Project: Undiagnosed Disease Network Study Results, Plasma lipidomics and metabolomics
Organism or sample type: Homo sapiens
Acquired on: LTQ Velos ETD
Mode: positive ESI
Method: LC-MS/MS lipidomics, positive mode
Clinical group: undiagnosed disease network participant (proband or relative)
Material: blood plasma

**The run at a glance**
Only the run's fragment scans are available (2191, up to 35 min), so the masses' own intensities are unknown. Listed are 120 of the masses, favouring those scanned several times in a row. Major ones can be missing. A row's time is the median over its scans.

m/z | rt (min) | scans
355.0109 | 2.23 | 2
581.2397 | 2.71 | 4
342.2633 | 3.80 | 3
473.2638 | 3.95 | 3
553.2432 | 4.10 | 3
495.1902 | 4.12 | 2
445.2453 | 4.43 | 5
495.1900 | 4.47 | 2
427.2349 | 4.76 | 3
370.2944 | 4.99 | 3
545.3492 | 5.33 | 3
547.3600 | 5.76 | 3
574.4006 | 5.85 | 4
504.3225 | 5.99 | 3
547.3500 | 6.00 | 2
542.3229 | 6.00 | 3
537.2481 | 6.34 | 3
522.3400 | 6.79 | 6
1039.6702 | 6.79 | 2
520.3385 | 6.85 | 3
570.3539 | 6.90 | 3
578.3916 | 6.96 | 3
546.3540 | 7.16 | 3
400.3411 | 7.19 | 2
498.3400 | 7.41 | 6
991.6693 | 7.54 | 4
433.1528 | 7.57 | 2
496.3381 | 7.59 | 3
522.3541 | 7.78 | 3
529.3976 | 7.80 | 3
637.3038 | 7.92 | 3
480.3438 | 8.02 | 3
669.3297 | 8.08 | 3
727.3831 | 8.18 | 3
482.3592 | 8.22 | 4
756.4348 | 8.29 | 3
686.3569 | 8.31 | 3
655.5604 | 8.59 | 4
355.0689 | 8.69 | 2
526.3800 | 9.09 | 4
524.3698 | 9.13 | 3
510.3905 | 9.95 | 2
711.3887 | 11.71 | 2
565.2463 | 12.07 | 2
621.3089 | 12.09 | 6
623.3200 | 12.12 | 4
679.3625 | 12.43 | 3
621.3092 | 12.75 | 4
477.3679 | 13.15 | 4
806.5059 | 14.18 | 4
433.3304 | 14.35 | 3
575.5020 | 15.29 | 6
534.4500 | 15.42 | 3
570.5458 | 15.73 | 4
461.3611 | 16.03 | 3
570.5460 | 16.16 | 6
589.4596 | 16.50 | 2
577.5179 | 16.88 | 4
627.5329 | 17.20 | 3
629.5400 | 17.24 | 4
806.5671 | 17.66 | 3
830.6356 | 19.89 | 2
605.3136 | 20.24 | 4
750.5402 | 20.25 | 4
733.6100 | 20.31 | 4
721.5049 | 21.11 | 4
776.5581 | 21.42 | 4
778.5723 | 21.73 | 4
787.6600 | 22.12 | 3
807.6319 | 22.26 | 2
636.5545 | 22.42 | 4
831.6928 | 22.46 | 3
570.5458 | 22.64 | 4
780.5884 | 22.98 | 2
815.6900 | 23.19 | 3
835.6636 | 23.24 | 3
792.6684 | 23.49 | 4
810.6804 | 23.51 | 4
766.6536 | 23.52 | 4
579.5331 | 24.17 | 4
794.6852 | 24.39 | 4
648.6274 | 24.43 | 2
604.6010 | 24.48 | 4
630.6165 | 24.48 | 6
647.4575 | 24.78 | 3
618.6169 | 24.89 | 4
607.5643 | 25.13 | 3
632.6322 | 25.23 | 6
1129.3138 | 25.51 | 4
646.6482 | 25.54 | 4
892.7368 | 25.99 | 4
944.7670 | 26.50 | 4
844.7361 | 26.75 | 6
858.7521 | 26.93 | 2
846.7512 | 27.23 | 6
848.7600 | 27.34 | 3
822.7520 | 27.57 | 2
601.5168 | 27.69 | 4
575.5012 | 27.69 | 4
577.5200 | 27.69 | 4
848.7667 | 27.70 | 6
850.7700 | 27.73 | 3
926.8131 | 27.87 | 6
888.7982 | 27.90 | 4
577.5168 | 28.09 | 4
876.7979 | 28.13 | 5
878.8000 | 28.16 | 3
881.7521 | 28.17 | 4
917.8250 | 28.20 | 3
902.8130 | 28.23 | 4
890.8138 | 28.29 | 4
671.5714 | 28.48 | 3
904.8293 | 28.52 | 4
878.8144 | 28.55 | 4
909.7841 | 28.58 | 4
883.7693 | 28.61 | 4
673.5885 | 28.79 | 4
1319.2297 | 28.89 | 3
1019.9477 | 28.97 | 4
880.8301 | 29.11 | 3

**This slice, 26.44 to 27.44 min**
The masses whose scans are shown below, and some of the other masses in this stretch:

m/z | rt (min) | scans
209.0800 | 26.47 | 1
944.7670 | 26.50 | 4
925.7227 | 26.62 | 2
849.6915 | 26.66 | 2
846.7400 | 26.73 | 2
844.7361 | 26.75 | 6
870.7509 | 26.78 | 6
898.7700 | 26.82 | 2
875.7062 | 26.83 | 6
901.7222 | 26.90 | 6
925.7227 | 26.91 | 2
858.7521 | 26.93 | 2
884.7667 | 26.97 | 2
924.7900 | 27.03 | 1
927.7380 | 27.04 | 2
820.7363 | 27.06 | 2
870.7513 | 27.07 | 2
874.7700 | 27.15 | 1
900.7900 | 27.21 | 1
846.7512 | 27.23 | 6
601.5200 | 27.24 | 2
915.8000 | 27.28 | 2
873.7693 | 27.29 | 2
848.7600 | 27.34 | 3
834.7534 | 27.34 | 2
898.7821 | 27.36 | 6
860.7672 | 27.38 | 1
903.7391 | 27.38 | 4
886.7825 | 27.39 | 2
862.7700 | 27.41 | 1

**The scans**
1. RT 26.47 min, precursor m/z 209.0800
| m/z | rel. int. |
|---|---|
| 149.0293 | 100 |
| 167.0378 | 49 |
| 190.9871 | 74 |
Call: Tentative composition C11H13O4+. This scan alone may not settle the call. Much of the strong signal is not assigned to this ion.

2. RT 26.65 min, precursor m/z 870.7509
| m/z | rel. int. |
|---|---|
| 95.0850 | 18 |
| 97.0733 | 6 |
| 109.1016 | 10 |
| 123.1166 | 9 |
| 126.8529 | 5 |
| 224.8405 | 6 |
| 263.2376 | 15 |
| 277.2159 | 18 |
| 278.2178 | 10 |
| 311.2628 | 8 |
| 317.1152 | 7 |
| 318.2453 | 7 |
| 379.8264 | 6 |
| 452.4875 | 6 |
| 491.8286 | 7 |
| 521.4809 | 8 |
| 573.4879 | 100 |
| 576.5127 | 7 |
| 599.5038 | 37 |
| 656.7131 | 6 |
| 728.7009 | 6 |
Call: Fragment formulas: 599.5038 C39H67O4+, 573.4879 C37H65O4+, 277.2159 C18H29O2+, 263.2376 C18H31O+, 109.1016 C8H13+, 95.0850 C7H11+. triacylglycerol; TG 52:5; C55H96O6; [M+NH4]+.

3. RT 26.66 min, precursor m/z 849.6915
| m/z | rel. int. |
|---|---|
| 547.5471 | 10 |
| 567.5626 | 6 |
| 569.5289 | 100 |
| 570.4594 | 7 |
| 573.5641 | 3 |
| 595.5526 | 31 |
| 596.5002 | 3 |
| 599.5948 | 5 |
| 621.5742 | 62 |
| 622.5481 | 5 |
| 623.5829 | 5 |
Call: Tentative composition C53H94NaO6+.

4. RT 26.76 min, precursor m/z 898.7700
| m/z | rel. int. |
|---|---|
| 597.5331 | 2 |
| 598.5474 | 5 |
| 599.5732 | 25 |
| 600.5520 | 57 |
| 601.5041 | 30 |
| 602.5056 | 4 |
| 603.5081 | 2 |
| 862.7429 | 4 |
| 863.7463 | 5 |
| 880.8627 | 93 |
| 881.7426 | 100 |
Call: Tentative composition C57H102NO6+. The selected precursor is its M+2 isotope peak. Estimated probability 0.74.

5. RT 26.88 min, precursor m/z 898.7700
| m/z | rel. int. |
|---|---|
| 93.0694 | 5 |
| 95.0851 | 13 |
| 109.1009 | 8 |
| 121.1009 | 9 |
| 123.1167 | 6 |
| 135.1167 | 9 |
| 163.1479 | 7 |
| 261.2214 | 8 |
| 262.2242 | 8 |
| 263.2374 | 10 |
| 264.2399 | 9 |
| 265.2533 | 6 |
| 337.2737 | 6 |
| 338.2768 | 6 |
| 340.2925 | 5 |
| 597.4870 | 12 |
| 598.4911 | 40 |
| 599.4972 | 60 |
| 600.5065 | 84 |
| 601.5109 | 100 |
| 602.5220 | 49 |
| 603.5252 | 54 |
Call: Ion formula C57H102NO6+; adduct and structure open. The selected precursor is its M+2 isotope peak.

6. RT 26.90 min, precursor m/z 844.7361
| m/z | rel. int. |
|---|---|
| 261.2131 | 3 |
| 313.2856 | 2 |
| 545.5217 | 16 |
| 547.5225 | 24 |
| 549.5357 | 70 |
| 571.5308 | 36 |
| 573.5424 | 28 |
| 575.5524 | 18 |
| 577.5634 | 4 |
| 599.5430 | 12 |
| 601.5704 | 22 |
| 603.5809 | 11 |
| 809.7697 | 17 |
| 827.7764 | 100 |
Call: Tentative composition C53H98NO6+.

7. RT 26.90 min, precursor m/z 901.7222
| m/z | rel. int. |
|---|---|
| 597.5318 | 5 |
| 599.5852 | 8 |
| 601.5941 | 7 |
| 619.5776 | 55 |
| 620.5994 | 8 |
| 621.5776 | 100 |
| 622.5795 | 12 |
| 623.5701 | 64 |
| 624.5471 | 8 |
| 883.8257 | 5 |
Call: C57H98NaO6+; most likely C57H98O6 as [M+Na]+. No structure assigned. Estimated probability 0.92. Likely class: Glycerolipids. This scan alone may not settle the call.

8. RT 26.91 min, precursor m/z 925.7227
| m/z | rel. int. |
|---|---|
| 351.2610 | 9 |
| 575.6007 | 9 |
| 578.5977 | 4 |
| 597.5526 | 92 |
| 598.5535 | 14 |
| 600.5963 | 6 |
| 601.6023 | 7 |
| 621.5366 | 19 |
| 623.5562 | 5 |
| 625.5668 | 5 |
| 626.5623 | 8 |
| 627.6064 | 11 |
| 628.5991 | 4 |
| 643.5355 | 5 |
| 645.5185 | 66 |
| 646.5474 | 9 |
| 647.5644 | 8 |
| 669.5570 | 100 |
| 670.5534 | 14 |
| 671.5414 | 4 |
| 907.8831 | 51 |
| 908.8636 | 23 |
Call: C59H98NaO6+; most likely C59H98O6 as [M+Na]+. No structure assigned. Estimated probability 0.91. Likely class: Glycerolipids. This scan alone may not settle the call.

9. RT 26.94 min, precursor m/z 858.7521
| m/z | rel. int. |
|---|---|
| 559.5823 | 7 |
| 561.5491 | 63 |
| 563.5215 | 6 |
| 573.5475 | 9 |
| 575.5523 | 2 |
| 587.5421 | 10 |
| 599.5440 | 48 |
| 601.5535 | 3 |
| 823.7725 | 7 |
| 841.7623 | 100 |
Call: Ion formula C54H100NO6+; adduct and structure open. This scan alone may not settle the call.

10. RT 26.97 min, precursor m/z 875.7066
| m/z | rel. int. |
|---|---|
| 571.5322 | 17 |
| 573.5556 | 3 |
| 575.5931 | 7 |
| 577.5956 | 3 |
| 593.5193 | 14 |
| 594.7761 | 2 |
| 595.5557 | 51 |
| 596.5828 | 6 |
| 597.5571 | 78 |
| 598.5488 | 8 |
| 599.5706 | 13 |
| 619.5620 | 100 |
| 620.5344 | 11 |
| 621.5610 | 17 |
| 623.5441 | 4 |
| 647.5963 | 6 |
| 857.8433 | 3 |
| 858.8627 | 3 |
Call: This mass peaks at the same time as that of scan 2, and together they fit one molecule, C55H96O6, as [M+NH4]+ there and [M+Na]+ here. The ion is then C55H96NaO6+.

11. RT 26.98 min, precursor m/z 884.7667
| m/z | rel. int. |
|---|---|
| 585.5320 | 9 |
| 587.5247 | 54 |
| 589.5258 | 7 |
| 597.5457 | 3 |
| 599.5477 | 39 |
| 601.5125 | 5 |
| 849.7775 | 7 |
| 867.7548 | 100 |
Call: Tentative composition C56H102NO6+. Much of the strong signal is not assigned to this ion.

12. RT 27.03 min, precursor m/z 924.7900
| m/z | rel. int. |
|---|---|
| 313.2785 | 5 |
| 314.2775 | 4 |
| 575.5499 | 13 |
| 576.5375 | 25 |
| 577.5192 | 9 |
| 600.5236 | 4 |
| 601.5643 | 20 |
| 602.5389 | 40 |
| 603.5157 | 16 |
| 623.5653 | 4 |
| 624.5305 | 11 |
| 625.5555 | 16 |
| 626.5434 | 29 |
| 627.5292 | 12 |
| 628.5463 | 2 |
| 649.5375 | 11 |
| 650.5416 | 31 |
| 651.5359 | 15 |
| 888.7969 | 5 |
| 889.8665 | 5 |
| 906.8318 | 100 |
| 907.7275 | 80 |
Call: Ion formula C59H104NO6+; adduct and structure open. The selected precursor is its M+2 isotope peak.

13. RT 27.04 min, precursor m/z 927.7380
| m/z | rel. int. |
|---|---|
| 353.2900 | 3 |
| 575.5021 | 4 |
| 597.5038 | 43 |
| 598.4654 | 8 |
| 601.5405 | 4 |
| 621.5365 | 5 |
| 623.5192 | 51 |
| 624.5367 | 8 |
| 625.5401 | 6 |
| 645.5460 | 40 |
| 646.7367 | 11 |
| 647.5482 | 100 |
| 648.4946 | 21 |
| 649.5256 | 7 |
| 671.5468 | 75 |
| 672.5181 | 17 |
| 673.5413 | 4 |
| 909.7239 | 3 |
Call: Ion formula C59H100NaO6+; adduct and structure open. This scan alone may not settle the call.

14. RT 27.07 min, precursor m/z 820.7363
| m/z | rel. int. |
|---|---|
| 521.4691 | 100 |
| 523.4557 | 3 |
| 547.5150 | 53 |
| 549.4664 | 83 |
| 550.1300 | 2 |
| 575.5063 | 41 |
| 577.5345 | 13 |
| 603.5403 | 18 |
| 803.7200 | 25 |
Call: Tentative composition C51H98NO6+. This scan alone may not settle the call.

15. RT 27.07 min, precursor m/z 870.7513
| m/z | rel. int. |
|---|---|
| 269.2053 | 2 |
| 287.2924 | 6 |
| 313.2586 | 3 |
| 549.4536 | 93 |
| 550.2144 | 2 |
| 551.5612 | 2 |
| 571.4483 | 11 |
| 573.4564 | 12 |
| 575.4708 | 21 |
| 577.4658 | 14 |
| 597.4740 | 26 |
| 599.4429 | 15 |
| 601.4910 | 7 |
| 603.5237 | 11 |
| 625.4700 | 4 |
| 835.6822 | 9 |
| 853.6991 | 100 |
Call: Tentative composition C55H100NO6+.

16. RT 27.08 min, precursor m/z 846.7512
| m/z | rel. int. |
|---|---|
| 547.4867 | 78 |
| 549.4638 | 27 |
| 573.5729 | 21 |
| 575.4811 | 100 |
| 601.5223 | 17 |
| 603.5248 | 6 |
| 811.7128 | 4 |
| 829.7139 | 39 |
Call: Tentative composition C53H100NO6+. Much of the strong signal is not assigned to this ion.

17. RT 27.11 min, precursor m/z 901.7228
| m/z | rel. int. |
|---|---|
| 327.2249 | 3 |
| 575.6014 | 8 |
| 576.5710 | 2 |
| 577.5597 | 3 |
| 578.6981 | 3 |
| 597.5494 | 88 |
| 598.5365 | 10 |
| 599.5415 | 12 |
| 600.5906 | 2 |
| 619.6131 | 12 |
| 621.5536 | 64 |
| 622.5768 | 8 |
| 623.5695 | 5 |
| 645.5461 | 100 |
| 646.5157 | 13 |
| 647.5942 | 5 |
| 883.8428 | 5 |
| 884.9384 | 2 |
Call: Ion formula C57H98NaO6+; adduct and structure open. This scan alone may not settle the call.

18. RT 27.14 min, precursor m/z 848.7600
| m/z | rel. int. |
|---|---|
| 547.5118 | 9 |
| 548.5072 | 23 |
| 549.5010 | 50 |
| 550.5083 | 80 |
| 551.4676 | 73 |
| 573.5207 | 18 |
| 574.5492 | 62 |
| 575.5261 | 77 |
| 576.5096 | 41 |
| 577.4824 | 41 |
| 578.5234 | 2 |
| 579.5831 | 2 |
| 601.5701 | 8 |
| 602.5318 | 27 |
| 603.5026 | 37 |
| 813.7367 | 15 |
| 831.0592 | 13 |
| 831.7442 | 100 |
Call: Tentative composition C53H100NO6+. The selected precursor is its M+2 isotope peak.

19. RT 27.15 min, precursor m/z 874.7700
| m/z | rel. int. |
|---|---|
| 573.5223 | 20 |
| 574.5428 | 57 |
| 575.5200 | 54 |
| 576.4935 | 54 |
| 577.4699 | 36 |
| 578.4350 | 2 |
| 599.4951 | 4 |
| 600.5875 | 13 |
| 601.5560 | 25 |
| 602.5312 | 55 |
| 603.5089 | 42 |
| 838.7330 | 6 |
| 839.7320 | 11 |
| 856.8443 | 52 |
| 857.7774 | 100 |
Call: Tentative composition C55H102NO6+. The selected precursor is its M+2 isotope peak.

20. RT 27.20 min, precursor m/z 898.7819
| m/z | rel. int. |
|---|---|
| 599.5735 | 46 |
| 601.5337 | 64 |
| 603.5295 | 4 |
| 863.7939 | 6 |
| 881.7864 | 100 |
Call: Tentative composition C57H104NO6+. This scan alone may not settle the call.

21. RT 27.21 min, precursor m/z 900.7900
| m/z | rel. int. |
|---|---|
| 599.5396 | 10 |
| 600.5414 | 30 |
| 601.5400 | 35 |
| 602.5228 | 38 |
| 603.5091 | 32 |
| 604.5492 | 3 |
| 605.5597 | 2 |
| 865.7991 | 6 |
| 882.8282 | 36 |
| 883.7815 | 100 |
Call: Tentative composition C57H104NO6+. The selected precursor is its M+2 isotope peak.

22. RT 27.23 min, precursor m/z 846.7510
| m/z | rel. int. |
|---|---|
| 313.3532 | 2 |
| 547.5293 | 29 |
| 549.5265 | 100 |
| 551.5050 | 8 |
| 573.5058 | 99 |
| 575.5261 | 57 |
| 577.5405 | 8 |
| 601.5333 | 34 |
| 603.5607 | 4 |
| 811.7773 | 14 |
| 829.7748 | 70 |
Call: Ion formula C53H100NO6+; adduct and structure open. This scan alone may not settle the call.

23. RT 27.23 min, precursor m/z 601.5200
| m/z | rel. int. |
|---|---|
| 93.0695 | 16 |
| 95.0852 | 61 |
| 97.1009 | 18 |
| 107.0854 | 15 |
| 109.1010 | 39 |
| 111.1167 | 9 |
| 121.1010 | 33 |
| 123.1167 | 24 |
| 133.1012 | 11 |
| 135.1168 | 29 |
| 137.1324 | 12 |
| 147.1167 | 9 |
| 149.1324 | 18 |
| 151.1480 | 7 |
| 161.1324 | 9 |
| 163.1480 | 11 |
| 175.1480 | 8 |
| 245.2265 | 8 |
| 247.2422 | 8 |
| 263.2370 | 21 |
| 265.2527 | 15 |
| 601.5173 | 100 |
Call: C39H69O4+; most likely C39H70O5 as [M+H-H2O]+. No structure assigned. Estimated probability 0.84.

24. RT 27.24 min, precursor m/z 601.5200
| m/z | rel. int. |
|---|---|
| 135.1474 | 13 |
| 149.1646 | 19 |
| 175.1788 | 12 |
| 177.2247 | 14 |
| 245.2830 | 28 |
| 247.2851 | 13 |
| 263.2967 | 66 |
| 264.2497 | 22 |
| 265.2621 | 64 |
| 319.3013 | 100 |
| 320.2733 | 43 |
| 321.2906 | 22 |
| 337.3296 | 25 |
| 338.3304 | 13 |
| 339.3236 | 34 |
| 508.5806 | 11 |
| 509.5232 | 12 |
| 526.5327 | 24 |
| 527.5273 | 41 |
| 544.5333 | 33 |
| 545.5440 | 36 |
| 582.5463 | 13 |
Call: Tentative composition C39H69O4+. This scan alone may not settle the call.

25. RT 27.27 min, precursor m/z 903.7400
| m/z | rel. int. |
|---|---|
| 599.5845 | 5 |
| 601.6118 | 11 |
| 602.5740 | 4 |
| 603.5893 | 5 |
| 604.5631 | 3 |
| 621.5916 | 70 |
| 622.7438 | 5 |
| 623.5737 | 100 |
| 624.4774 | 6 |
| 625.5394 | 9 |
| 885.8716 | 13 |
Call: C57H100NaO6+; most likely C57H100O6 as [M+Na]+. No structure assigned. Estimated probability 0.92. Likely class: Glycerolipids. This scan alone may not settle the call.

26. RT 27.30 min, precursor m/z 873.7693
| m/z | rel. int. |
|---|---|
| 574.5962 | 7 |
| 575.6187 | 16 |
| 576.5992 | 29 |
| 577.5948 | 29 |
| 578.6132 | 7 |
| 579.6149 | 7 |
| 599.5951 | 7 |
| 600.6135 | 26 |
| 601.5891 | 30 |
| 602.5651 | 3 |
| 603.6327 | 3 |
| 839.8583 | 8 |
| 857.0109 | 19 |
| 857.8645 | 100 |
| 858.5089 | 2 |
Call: Tentative composition C55H102NO6+. The selected precursor is its M+1 isotope peak.

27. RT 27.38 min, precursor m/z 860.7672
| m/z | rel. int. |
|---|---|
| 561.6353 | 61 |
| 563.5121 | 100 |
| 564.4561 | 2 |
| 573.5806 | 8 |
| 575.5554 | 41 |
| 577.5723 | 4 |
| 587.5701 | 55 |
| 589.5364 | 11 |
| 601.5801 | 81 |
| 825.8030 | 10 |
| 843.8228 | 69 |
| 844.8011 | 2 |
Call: Tentative composition C54H102NO6+.

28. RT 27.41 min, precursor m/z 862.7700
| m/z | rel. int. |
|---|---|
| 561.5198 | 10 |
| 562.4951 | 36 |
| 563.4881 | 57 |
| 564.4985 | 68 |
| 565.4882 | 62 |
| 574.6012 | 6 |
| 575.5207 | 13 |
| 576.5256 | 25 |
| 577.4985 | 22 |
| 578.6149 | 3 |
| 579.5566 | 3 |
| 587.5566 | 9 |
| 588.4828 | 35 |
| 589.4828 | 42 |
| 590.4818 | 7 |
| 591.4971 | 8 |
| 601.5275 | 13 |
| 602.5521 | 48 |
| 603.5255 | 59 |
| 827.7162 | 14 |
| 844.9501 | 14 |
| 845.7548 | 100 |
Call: Tentative composition C54H102NO6+. The selected precursor is its M+2 isotope peak.

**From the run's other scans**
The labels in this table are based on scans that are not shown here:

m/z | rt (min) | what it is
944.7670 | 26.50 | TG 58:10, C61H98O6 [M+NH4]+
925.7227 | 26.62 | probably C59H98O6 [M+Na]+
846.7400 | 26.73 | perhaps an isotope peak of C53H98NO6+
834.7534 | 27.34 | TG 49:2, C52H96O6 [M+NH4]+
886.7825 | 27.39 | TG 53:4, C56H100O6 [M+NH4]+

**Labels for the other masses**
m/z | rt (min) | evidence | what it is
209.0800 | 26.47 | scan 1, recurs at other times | tentatively C11H13O4+ (the spectrum may be mixed) (perhaps background, or a peak's tail)
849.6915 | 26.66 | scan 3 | tentatively C53H94NaO6+
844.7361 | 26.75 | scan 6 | tentatively C53H98NO6+
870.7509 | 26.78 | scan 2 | TG 52:5, C55H96O6 [M+NH4]+
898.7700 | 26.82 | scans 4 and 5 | perhaps an isotope peak of C57H102NO6+
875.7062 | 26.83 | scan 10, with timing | probably [M+Na]+ of the molecule that gives 870.7509 (TG 52:5)
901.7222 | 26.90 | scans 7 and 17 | probably C57H98O6 [M+Na]+
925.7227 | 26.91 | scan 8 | probably C59H98O6 [M+Na]+
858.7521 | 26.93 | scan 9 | probably C54H100NO6+
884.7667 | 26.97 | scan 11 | tentatively C56H102NO6+ (the spectrum may be mixed)
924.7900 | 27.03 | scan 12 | perhaps an isotope peak of C59H104NO6+
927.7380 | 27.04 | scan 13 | probably C59H100NaO6+
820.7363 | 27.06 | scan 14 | tentatively C51H98NO6+
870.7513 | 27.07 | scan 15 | tentatively C55H100NO6+
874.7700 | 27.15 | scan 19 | perhaps an isotope peak of C55H102NO6+
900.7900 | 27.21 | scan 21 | perhaps an isotope peak of C57H104NO6+
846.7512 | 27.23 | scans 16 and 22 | tentatively C53H100NO6+ (the spectrum may be mixed)
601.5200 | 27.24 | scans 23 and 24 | probably C39H70O5 [M+H-H2O]+
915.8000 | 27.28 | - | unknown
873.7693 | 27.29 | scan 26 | perhaps an isotope peak of C55H102NO6+
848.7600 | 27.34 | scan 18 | perhaps an isotope peak of C53H100NO6+
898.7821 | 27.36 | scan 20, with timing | probably [M+NH4]+ of the molecule that gives 903.7391 (C57H100O6)
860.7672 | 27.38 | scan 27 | tentatively C54H102NO6+
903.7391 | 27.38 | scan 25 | probably C57H100O6 [M+Na]+
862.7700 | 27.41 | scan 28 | perhaps an isotope peak of C54H102NO6+

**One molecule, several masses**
- At 26.78 min, 2 masses probably come from one molecule, TG 52:5 (C55H96O6): 870.7509 [M+NH4]+ and 875.7062 [M+Na]+.
- At 27.38 min, 2 masses probably come from one molecule, C57H100O6: 903.7391 [M+Na]+ and 898.7821 [M+NH4]+.